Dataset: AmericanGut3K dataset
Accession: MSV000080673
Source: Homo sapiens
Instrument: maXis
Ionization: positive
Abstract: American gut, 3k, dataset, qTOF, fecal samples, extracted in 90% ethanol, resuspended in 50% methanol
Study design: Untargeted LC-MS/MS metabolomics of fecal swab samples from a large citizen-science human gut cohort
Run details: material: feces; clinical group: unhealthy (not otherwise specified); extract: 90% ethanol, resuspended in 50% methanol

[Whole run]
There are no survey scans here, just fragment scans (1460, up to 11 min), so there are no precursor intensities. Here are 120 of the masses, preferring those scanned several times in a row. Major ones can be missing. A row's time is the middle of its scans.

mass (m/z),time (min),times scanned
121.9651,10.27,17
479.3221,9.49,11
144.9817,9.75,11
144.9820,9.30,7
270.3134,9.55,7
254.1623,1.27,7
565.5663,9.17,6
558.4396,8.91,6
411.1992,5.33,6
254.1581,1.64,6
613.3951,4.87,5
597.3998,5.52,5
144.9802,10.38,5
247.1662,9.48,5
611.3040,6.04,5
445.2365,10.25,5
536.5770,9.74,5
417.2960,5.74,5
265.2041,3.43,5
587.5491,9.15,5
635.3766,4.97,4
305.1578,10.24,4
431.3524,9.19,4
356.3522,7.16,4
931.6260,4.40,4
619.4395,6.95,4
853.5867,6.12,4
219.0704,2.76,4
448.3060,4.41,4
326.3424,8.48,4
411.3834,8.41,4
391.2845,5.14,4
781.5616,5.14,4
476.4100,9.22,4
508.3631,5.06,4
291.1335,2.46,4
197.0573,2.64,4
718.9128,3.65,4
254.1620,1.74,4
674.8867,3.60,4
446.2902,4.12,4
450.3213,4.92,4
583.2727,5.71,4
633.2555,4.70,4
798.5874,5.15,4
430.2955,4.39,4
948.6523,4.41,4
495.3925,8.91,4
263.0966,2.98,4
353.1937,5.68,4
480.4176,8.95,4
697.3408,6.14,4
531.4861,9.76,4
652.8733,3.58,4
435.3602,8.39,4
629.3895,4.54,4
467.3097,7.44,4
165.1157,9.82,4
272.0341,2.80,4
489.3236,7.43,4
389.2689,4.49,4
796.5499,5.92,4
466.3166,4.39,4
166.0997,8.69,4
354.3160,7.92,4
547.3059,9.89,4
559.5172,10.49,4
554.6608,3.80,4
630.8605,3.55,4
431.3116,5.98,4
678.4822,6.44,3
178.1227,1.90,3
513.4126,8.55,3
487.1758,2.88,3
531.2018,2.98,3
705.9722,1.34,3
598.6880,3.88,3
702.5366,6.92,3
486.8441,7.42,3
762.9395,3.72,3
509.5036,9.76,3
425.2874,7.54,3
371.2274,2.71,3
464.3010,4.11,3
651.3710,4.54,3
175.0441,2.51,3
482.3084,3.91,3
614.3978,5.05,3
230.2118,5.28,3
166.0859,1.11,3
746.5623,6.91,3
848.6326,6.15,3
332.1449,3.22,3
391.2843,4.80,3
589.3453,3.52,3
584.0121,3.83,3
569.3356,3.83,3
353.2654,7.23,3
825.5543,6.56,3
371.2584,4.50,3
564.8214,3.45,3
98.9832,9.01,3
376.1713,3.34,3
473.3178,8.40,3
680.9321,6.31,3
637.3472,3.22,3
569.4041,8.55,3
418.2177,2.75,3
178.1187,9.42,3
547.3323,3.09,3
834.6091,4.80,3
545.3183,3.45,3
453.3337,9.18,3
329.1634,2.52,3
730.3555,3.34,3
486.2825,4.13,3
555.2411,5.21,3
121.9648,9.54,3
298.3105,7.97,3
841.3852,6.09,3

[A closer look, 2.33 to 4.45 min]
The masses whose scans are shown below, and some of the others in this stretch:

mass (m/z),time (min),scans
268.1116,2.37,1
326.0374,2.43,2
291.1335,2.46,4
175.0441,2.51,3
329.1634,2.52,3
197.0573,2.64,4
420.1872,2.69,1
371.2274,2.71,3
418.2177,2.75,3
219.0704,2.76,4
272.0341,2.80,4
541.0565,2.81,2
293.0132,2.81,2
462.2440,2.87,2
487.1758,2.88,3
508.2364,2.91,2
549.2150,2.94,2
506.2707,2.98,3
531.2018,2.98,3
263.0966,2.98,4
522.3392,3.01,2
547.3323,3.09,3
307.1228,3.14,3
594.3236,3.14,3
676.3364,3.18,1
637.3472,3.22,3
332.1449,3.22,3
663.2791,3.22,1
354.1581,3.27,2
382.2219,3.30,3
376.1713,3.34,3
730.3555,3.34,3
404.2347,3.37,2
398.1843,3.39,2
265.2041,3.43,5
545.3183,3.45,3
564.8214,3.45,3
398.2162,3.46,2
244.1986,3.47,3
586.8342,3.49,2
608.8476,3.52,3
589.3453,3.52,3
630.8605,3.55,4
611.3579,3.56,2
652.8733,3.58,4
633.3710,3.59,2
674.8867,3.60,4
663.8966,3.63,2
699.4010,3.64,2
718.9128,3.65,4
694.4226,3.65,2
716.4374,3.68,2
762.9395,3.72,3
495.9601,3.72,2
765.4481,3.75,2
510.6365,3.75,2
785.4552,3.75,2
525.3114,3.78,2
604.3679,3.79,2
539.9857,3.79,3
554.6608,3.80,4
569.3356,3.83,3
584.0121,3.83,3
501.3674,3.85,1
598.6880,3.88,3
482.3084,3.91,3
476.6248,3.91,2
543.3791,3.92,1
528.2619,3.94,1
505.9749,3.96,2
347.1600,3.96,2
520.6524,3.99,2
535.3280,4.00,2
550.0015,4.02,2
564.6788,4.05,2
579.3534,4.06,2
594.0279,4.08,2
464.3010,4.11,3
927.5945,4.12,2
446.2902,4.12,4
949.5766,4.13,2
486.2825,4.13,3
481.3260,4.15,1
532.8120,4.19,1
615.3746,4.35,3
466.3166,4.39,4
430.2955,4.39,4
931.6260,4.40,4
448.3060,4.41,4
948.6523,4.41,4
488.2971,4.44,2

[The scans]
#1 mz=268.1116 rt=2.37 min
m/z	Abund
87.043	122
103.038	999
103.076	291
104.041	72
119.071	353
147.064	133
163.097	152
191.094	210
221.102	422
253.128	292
Low-mass fragments fit 103.076 C5H11O2+, 103.038 C4H7O3+, 87.043 C4H7O2+.

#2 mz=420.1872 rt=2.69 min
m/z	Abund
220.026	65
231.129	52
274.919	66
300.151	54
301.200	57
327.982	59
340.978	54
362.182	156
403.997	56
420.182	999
No annotation.

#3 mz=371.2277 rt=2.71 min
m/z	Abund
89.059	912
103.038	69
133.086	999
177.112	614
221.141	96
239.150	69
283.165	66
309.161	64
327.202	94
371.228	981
The ion is C16H35O9+. (p = 0.99). Likely class: Organooxygen compounds.
Peak formulas, by exact mass: 371.228 C16H35O9+ (precursor); 327.202 C14H31O8+ (loss of C2H4O); 239.150 C10H23O6+; 133.086 C6H13O3+; 103.038 C4H7O3+; 89.059 C4H9O2+

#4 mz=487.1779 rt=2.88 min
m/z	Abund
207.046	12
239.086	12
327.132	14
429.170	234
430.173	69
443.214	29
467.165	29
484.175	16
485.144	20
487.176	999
C27H24FN4O4+ fits the precursor's mass; [M+H]+ of C27H23FN4O4. Structure not assigned.
Peak formulas, by exact mass: 487.176 C27H24FN4O4+ (precursor); 429.170 C25H22FN4O2+ (loss of C2H2O2); 327.132 C18H19N2O4+

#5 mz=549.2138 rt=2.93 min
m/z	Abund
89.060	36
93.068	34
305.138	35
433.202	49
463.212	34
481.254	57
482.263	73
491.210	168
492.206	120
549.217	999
Precursor loses C3H2O3 to 463.212. Low-mass fragments fit 89.060 C4H9O2+. Possible markers: 89.060 (polyethylene glycol unit).

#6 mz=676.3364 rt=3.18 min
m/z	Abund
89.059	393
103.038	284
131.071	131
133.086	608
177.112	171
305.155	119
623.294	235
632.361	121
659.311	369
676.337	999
Precursor loses NH3 to 659.311. Low-mass fragments fit 133.086 C6H13O3+, 131.071 C6H11O3+, 103.038 C4H7O3+, 89.059 C4H9O2+. Possible markers: 133.086 (polyethylene glycol unit), 89.059 (polyethylene glycol unit). Formula candidates: C32H54NO12S+ 0.34.

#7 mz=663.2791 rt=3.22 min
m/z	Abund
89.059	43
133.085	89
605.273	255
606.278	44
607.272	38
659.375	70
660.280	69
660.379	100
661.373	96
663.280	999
Low-mass fragments fit 89.059 C4H9O2+. Possible markers: 89.059 (polyethylene glycol unit).

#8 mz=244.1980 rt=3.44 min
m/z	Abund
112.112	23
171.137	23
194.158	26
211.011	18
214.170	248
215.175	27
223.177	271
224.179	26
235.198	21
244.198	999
Unknown.

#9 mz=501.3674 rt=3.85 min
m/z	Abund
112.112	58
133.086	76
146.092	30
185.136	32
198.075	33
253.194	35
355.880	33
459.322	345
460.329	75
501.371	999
Precursor loses C3H6 to 459.322. Low-mass fragments fit 112.112 C7H14N+.

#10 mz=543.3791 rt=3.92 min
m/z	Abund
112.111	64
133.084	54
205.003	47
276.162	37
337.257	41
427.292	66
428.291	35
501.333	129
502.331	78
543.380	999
Precursor loses C3H6 to 501.333.

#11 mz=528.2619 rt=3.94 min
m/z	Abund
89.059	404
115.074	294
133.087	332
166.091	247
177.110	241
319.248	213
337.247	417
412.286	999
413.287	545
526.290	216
The ion is C26H42NO8S+. (p = 0.90).
Peak formulas, by exact mass: 413.287 C23H41O6+; 412.286 C23H42NO3S+; 319.248 C17H35O5+; 89.059 C4H9O2+

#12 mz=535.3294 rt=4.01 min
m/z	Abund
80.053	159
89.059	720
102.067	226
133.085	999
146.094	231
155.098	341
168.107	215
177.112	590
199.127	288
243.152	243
Ion formula probably C30H47O8+. This scan alone may not settle the call. (p = 0.67)

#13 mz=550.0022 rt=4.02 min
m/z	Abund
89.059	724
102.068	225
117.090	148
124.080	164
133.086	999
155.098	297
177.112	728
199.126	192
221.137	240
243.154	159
Low-mass fragments fit 133.086 C6H13O3+, 89.059 C4H9O2+. Possible markers: 133.086 (polyethylene glycol unit), 89.059 (polyethylene glycol unit).

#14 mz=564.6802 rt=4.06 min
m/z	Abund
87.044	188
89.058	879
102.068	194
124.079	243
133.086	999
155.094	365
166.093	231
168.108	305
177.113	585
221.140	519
Low-mass fragments fit 87.044 C4H7O2+.

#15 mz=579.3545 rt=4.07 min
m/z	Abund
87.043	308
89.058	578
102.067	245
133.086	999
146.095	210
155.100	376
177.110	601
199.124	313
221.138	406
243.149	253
Ion formula probably C32H51O9+. This scan alone may not settle the call.

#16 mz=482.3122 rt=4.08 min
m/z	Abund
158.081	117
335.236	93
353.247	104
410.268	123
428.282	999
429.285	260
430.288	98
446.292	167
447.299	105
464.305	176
Ion formula probably C26H44NO7+. This ion alone may not settle the call.

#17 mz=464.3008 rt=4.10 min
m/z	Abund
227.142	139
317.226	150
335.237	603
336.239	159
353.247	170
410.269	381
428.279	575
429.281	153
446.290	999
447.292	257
The ion is C26H42NO6+. (p = 1.00).
Peak formulas, by exact mass: 446.290 C26H40NO5+ (loss of H2O); 428.279 C26H38NO4+ (loss of 2 H2O); 410.269 C26H36NO3+ (loss of 3 H2O); 353.247 C24H33O2+; 335.237 C24H31O+; 317.226 C24H29+; 227.142 C16H19O+

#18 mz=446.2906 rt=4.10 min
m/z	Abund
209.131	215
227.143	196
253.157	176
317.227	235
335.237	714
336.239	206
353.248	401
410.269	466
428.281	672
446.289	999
The ion is C26H40NO5+. (p = 0.98).
Peak formulas, by exact mass: 446.289 C26H40NO5+ (precursor); 428.281 C26H38NO4+ (loss of H2O); 410.269 C26H36NO3+ (loss of 2 H2O); 353.248 C24H33O2+ (loss of C2H7NO3); 335.237 C24H31O+; 317.227 C24H29+; 253.157 C18H21O+; 227.143 C16H19O+; 209.131 C16H17+

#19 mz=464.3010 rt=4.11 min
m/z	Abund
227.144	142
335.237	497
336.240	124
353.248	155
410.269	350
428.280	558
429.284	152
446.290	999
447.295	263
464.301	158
The ion is C26H42NO6+. (p = 1.00). Likely class: Steroids and steroid derivatives.
Peak formulas, by exact mass: 464.301 C26H42NO6+ (precursor); 446.290 C26H40NO5+ (loss of H2O); 428.280 C26H38NO4+ (loss of 2 H2O); 410.269 C26H36NO3+ (loss of 3 H2O); 353.248 C24H33O2+; 335.237 C24H31O+; 227.144 C16H19O+

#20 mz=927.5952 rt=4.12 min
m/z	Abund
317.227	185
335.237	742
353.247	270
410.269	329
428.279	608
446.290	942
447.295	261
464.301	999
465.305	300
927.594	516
The ion is C52H83N2O12+. (p = 0.97). Likely class: Steroids and steroid derivatives.
Peak formulas, by exact mass: 927.594 C52H83N2O12+ (precursor); 464.301 C26H42NO6+; 446.290 C26H40NO5+; 428.279 C26H38NO4+; 410.269 C26H36NO3+; 353.247 C24H33O2+; 335.237 C24H31O+; 317.227 C24H29+

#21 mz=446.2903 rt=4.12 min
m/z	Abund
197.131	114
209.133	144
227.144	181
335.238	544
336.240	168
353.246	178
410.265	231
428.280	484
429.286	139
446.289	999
The ion is C26H40NO5+. (p = 0.98). Likely class: Steroids and steroid derivatives.
Peak formulas, by exact mass: 446.289 C26H40NO5+ (precursor); 429.286 C26H39NO4+•; 428.280 C26H38NO4+ (loss of H2O); 410.265 C26H36NO3+ (loss of 2 H2O); 353.246 C24H33O2+ (loss of C2H7NO3); 335.238 C24H31O+; 209.133 C16H17+; 197.131 C15H17+

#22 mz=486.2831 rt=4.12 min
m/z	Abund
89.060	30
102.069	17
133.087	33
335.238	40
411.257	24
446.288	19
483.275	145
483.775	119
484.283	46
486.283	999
The ion is C28H40NO6+. This scan alone may not settle the call.

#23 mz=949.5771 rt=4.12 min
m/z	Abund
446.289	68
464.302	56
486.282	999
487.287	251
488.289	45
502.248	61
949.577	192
Ion formula probably C52H82N2NaO12+. This ion alone may not settle the call. (p = 0.67).
Peak formulas, by exact mass: 949.577 C52H82N2NaO12+ (precursor); 464.302 C26H42NO6+

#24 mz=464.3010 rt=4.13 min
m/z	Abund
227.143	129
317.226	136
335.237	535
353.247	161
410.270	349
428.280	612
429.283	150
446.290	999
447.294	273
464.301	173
C26H42NO6+; most likely C26H41NO6 as [M+H]+. No structure assigned. (p = 0.96).
Structure candidates for C26H41NO6 [M+H]+, most likely first: 0.44 7-oxo-glycodeoxycholate, CC(CCC(=O)NCC(=O)O)C1CCC2C3C(=O)CC4CC(O)CCC4(C)C3CC(O)C12C; 0.56 not listed
Peak formulas, by exact mass: 464.301 C26H42NO6+ (precursor); 446.290 C26H40NO5+ (loss of H2O); 428.280 C26H38NO4+ (loss of 2 H2O); 410.270 C26H36NO3+ (loss of 3 H2O); 353.247 C24H33O2+; 335.237 C24H31O+; 317.226 C24H29+; 227.143 C16H19O+

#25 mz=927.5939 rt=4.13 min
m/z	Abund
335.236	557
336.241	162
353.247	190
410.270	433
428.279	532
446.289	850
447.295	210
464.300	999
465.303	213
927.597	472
Comes out with scan 24, and together they fit one molecule, C26H41NO6, as [M+H]+ there and [2M+H]+ here. The ion is then C52H83N2O12+.
Peak formulas, by exact mass: 927.597 C52H83N2O12+ (precursor); 464.300 C26H42NO6+; 446.289 C26H40NO5+; 428.279 C26H38NO4+; 353.247 C24H33O2+; 335.236 C24H31O+

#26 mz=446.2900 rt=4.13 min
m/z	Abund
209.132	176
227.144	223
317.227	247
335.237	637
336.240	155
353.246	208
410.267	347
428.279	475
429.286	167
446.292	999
Comes out with scan 24, and together they fit one molecule, C26H41NO6, as [M+H]+ there and [M+H-H2O]+ here. Tentatively 7-oxo-glycodeoxycholate, CC(CCC(=O)NCC(=O)O)C1CCC2C3C(=O)CC4CC(O)CCC4(C)C3CC(O)C12C (C26H41NO6, [M+H-H2O]+). (p = 0.50).
Structure candidates for C26H41NO6 [M+H-H2O]+, most likely first: 0.50 7-oxo-glycodeoxycholate, CC(CCC(=O)NCC(=O)O)C1CCC2C3C(=O)CC4CC(O)CCC4(C)C3CC(O)C12C; 0.50 not listed
Peak formulas, by exact mass: 446.292 C26H40NO5+ (precursor); 429.286 C26H39NO4+•; 428.279 C26H38NO4+ (loss of H2O); 410.267 C26H36NO3+ (loss of 2 H2O); 353.246 C24H33O2+ (loss of C2H7NO3); 335.237 C24H31O+; 317.227 C24H29+; 209.132 C16H17+

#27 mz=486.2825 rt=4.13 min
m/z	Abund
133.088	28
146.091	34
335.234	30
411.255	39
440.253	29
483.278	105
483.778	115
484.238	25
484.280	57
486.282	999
Appears at about the same time as scan 24, and the two masses fit one molecule, C26H41NO6, as [M+H]+ there and [M+Na]+ here. Going by this scan only: Ion formula probably C28H40NO6+. This scan alone may not settle the call.

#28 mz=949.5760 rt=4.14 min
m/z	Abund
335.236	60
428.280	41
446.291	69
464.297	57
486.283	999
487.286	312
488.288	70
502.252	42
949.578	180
Elutes with scan 26, and the two masses fit one molecule, C26H41NO6, as [M+H-H2O]+ there and [2M+Na]+ here. The ion is then C52H82N2NaO12+.
Peak formulas, by exact mass: 949.578 C52H82N2NaO12+ (precursor); 428.280 C26H38NO4+; 335.236 C24H31O+

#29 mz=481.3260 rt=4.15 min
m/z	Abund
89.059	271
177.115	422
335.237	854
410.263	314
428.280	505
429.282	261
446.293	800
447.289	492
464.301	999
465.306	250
Appears at about the same time as scan 26, and the two masses fit one molecule, C26H41NO6, as [M+H-H2O]+ there and [M+NH4]+ here. Tentatively 7-oxo-glycodeoxycholate, CC(CCC(=O)NCC(=O)O)C1CCC2C3C(=O)CC4CC(O)CCC4(C)C3CC(O)C12C (C26H41NO6, [M+NH4]+). (p = 0.54). Likely class: Steroids and steroid derivatives. This scan alone may not settle the call.
Structure candidates for C26H41NO6 [M+NH4]+, most likely first: 0.54 7-oxo-glycodeoxycholate, CC(CCC(=O)NCC(=O)O)C1CCC2C3C(=O)CC4CC(O)CCC4(C)C3CC(O)C12C; 0.46 not listed
Peak formulas, by exact mass: 464.301 C26H42NO6+ (loss of NH3); 428.280 C26H38NO4+ (loss of 2 H2O + NH3); 410.263 C23H38O6+•; 335.237 C24H31O+

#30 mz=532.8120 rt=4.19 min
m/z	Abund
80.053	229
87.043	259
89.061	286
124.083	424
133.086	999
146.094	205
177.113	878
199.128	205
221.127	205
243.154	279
Low-mass fragments fit 87.043 C4H7O2+.

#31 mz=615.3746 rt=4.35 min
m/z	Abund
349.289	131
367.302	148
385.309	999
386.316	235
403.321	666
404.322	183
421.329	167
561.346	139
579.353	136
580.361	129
C32H55O11+; most likely C32H54O11 as [M+H]+. No structure assigned. (p = 0.94).
Peak formulas, by exact mass: 580.361 C32H52O9+•; 579.353 C32H51O9+ (loss of 2 H2O); 421.329 C26H45O4+; 403.321 C26H43O3+; 385.309 C26H41O2+

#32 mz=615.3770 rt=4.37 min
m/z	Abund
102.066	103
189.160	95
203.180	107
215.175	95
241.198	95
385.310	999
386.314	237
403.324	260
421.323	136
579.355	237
Ion formula probably C32H55O11+. (p = 0.61). Likely class: Steroids and steroid derivatives.
Peak formulas, by exact mass: 579.355 C32H51O9+ (loss of 2 H2O); 385.310 C26H41O2+; 203.180 C15H23+

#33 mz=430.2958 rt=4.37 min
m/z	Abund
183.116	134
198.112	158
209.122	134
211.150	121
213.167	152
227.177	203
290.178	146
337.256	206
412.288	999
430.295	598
The ion is C26H40NO4+.

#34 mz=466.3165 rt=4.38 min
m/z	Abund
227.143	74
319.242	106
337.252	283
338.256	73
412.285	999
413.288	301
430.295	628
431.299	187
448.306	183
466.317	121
Putatively glycocholic acid (C26H43NO6, [M+H]+): CC(CCC(=O)NCC(=O)O)C1CCC2C3C(O)CC4CC(O)CCC4(C)C3CC(O)C12C A positional isomer or stereoisomer could give the same spectrum.
Peak formulas, by exact mass: 466.317 C26H44NO6+ (precursor); 448.306 C26H42NO5+ (loss of H2O); 430.295 C26H40NO4+ (loss of 2 H2O); 412.285 C26H38NO3+ (loss of 3 H2O); 337.252 C24H33O+; 319.242 C24H31+; 227.143 C16H19O+

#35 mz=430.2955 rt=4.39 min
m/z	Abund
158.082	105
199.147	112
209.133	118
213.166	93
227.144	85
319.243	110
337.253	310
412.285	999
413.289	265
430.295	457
Elutes with scan 34, and the two masses fit one molecule, C26H43NO6, as [M+H]+ there and [M+H-2H2O]+ here. The ion is then C26H40NO4+.
Peak formulas, by exact mass: 430.295 C26H40NO4+ (precursor); 412.285 C26H38NO3+ (loss of H2O); 337.253 C24H33O+ (loss of C2H7NO3); 319.243 C24H31+; 227.144 C16H19O+; 209.133 C16H17+; 199.147 C15H19+; 158.082 C7H12NO3+

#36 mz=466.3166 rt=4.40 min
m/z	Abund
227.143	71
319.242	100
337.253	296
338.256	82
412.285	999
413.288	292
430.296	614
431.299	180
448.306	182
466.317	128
Level 2: glycocholic acid | C26H43NO6 | [M+H]+ | CC(CCC(=O)NCC(=O)O)C1CCC2C3C(O)CC4CC(O)CCC4(C)C3CC(O)C12C Regioisomers cannot be ruled out by MS2.
Peak formulas, by exact mass: 466.317 C26H44NO6+ (precursor); 448.306 C26H42NO5+ (loss of H2O); 430.296 C26H40NO4+ (loss of 2 H2O); 412.285 C26H38NO3+ (loss of 3 H2O); 337.253 C24H33O+; 319.242 C24H31+; 227.143 C16H19O+

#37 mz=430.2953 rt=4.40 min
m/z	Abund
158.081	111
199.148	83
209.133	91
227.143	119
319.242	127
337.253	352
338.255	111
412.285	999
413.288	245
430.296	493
Appears at about the same time as scan 34, and together they fit one molecule, C26H43NO6, as [M+H]+ there and [M+H-2H2O]+ here. That would make the ion C26H40NO4+.
Peak formulas, by exact mass: 430.296 C26H40NO4+ (precursor); 412.285 C26H38NO3+ (loss of H2O); 337.253 C24H33O+ (loss of C2H7NO3); 319.242 C24H31+; 227.143 C16H19O+; 209.133 C16H17+; 199.148 C15H19+; 158.081 C7H12NO3+

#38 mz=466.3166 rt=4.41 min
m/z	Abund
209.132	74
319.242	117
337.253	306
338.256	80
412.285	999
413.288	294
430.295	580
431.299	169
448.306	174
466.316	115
glycocholic acid, C26H43NO6, [M+H]+, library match (level 2). SMILES CC(CCC(=O)NCC(=O)O)C1CCC2C3C(O)CC4CC(O)CCC4(C)C3CC(O)C12C.
Peak formulas, by exact mass: 466.316 C26H44NO6+ (precursor); 448.306 C26H42NO5+ (loss of H2O); 430.295 C26H40NO4+ (loss of 2 H2O); 412.285 C26H38NO3+ (loss of 3 H2O); 337.253 C24H33O+; 319.242 C24H31+; 209.132 C16H17+

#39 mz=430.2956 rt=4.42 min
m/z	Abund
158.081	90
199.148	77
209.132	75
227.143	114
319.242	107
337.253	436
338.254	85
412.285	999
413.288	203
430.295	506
Appears at about the same time as scan 34, and the two masses fit one molecule, C26H43NO6, as [M+H]+ there and [M+H-2H2O]+ here. So this ion is probably C26H40NO4+.
Peak formulas, by exact mass: 430.295 C26H40NO4+ (precursor); 412.285 C26H38NO3+ (loss of H2O); 337.253 C24H33O+ (loss of C2H7NO3); 319.242 C24H31+; 227.143 C16H19O+; 209.132 C16H17+; 199.148 C15H19+; 158.081 C7H12NO3+

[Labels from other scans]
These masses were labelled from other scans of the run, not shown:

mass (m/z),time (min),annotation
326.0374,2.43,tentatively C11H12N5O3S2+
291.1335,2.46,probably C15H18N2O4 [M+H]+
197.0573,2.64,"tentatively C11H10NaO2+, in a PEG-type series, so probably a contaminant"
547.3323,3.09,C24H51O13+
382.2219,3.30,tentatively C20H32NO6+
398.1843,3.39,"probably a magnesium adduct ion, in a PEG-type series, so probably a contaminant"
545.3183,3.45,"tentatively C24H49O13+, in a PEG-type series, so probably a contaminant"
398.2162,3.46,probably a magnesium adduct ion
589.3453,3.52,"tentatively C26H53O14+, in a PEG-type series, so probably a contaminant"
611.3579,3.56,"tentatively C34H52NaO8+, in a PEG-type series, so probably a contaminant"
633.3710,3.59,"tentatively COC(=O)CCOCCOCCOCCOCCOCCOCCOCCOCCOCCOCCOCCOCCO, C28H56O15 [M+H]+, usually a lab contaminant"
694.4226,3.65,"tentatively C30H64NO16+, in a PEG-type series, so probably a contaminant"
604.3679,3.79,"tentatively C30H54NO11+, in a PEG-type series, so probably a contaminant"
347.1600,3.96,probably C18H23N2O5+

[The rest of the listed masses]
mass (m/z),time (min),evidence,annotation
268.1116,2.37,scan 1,unknown
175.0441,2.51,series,"probably a PEG-type polymer or detergent, in a series 44.026 Da apart in neutral mass"
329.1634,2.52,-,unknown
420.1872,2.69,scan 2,unknown
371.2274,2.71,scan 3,C16H35O9+
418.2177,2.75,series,"probably a PEG-type polymer or detergent, in a series 44.026 Da apart in neutral mass"
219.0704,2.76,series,"probably a PEG-type polymer or detergent, in a series 44.026 Da apart in neutral mass"
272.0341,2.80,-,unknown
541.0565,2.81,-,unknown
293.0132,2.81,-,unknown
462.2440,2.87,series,"probably a PEG-type polymer or detergent, in a series 44.026 Da apart in neutral mass"
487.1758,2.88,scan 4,probably C27H23FN4O4 [M+H]+
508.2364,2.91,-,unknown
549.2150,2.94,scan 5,unknown
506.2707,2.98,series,"probably a PEG-type polymer or detergent, in a series 44.026 Da apart in neutral mass"
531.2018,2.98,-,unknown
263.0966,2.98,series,"probably a PEG-type polymer or detergent, in a series 44.026 Da apart in neutral mass"
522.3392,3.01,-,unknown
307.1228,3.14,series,"probably a PEG-type polymer or detergent, in a series 44.026 Da apart in neutral mass"
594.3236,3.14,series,"probably a PEG-type polymer or detergent, in a series 44.026 Da apart in neutral mass"
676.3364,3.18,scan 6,unknown
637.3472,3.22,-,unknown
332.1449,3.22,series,"probably a PEG-type polymer or detergent, in a series 44.026 Da apart in neutral mass"
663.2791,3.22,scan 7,unknown
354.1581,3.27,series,"probably a PEG-type polymer or detergent, in a series 44.026 Da apart in neutral mass"
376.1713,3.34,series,"probably a PEG-type polymer or detergent, in a series 44.026 Da apart in neutral mass"
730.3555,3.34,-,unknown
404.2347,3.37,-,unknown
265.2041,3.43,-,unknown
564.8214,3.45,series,"probably a PEG-type polymer or detergent, in a series 44.026 Da apart in neutral mass"
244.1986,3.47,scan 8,unknown
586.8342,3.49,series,"probably a PEG-type polymer or detergent, in a series 44.026 Da apart in neutral mass"
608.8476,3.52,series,"probably a PEG-type polymer or detergent, in a series 44.026 Da apart in neutral mass"
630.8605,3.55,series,"probably a PEG-type polymer or detergent, in a series 44.026 Da apart in neutral mass"
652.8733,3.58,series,"probably a PEG-type polymer or detergent, in a series 44.026 Da apart in neutral mass"
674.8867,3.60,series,"probably a PEG-type polymer or detergent, in a series 44.026 Da apart in neutral mass"
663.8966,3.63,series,"probably a PEG-type polymer or detergent, in a series 44.026 Da apart in neutral mass"
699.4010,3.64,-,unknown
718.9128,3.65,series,"probably a PEG-type polymer or detergent, in a series 44.026 Da apart in neutral mass"
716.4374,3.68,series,"probably a PEG-type polymer or detergent, in a series 44.026 Da apart in neutral mass"
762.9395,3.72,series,"probably a PEG-type polymer or detergent, in a series 44.026 Da apart in neutral mass"
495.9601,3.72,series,"probably a PEG-type polymer or detergent, in a series 44.026 Da apart in neutral mass"
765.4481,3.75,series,"probably a PEG-type polymer or detergent, in a series 44.026 Da apart in neutral mass"
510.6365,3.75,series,"probably a PEG-type polymer or detergent, in a series 44.026 Da apart in neutral mass"
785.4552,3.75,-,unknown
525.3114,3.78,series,"probably a PEG-type polymer or detergent, in a series 44.026 Da apart in neutral mass"
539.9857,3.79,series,"probably a PEG-type polymer or detergent, in a series 44.026 Da apart in neutral mass"
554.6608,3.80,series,"probably a PEG-type polymer or detergent, in a series 44.026 Da apart in neutral mass"
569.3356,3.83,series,"probably a PEG-type polymer or detergent, in a series 44.026 Da apart in neutral mass"
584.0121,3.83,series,"probably a PEG-type polymer or detergent, in a series 44.026 Da apart in neutral mass"
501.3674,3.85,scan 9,unknown
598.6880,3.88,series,"probably a PEG-type polymer or detergent, in a series 44.026 Da apart in neutral mass"
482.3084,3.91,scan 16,tentatively C26H44NO7+
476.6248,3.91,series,"probably a PEG-type polymer or detergent, in a series 44.026 Da apart in neutral mass"
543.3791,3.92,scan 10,unknown
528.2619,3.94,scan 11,C26H42NO8S+
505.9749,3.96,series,"probably a PEG-type polymer or detergent, in a series 44.026 Da apart in neutral mass"
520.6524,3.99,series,"probably a PEG-type polymer or detergent, in a series 44.026 Da apart in neutral mass"
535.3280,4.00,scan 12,"tentatively C30H47O8+, in a PEG-type series, so probably a contaminant"
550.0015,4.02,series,"probably a PEG-type polymer or detergent, in a series 44.026 Da apart in neutral mass"
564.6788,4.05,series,"probably a PEG-type polymer or detergent, in a series 44.026 Da apart in neutral mass"
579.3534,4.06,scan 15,"tentatively C32H51O9+, in a PEG-type series, so probably a contaminant"
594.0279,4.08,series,"probably a PEG-type polymer or detergent, in a series 44.026 Da apart in neutral mass"
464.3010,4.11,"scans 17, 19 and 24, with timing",probably [M+H]+ of the molecule that gives 481.3260 (tentatively 7-oxo-glycodeoxycholate)
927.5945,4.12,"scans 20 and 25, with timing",probably [2M+H]+ of the molecule that gives 481.3260 (tentatively 7-oxo-glycodeoxycholate)
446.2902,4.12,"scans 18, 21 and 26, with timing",probably [M+H-H2O]+ of the molecule that gives 481.3260 (tentatively 7-oxo-glycodeoxycholate)
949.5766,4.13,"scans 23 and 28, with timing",probably [2M+Na]+ of the molecule that gives 481.3260 (tentatively 7-oxo-glycodeoxycholate)
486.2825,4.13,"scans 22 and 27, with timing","probably C28H40NO6+, though it may just be [M+Na]+ of the molecule that gives 481.3260 (tentatively 7-oxo-glycodeoxycholate)"
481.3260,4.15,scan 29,"tentatively 7-oxo-glycodeoxycholate, C26H41NO6 [M+NH4]+"
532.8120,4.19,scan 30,unknown
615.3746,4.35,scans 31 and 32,probably C32H54O11 [M+H]+
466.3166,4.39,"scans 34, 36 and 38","putatively glycocholic acid, C26H43NO6 [M+H]+"
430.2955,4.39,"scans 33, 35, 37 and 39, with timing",probably [M+H-2H2O]+ of the molecule that gives 466.3166 (putatively glycocholic acid)
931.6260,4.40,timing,probably [2M+H]+ of the molecule that gives 466.3166 (putatively glycocholic acid)
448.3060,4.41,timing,probably [M+H-H2O]+ of the molecule that gives 466.3166 (putatively glycocholic acid)
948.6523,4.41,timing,probably [2M+NH4]+ of the molecule that gives 466.3166 (putatively glycocholic acid)
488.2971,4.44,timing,probably [M+Na]+ of the molecule that gives 466.3166 (putatively glycocholic acid)

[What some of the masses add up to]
- At 4.15 min, 5 masses probably come from one molecule, tentatively 7-oxo-glycodeoxycholate (C26H41NO6): 481.3260 [M+NH4]+, 464.3010 [M+H]+, 446.2902 [M+H-H2O]+, 927.5945 [2M+H]+ and 949.5766 [2M+Na]+.
- At 4.39 min, 6 masses probably come from one molecule, putatively glycocholic acid (C26H43NO6): 466.3166 [M+H]+, 488.2971 [M+Na]+, 448.3060 [M+H-H2O]+, 430.2955 [M+H-2H2O]+, 931.6260 [2M+H]+ and 948.6523 [2M+NH4]+.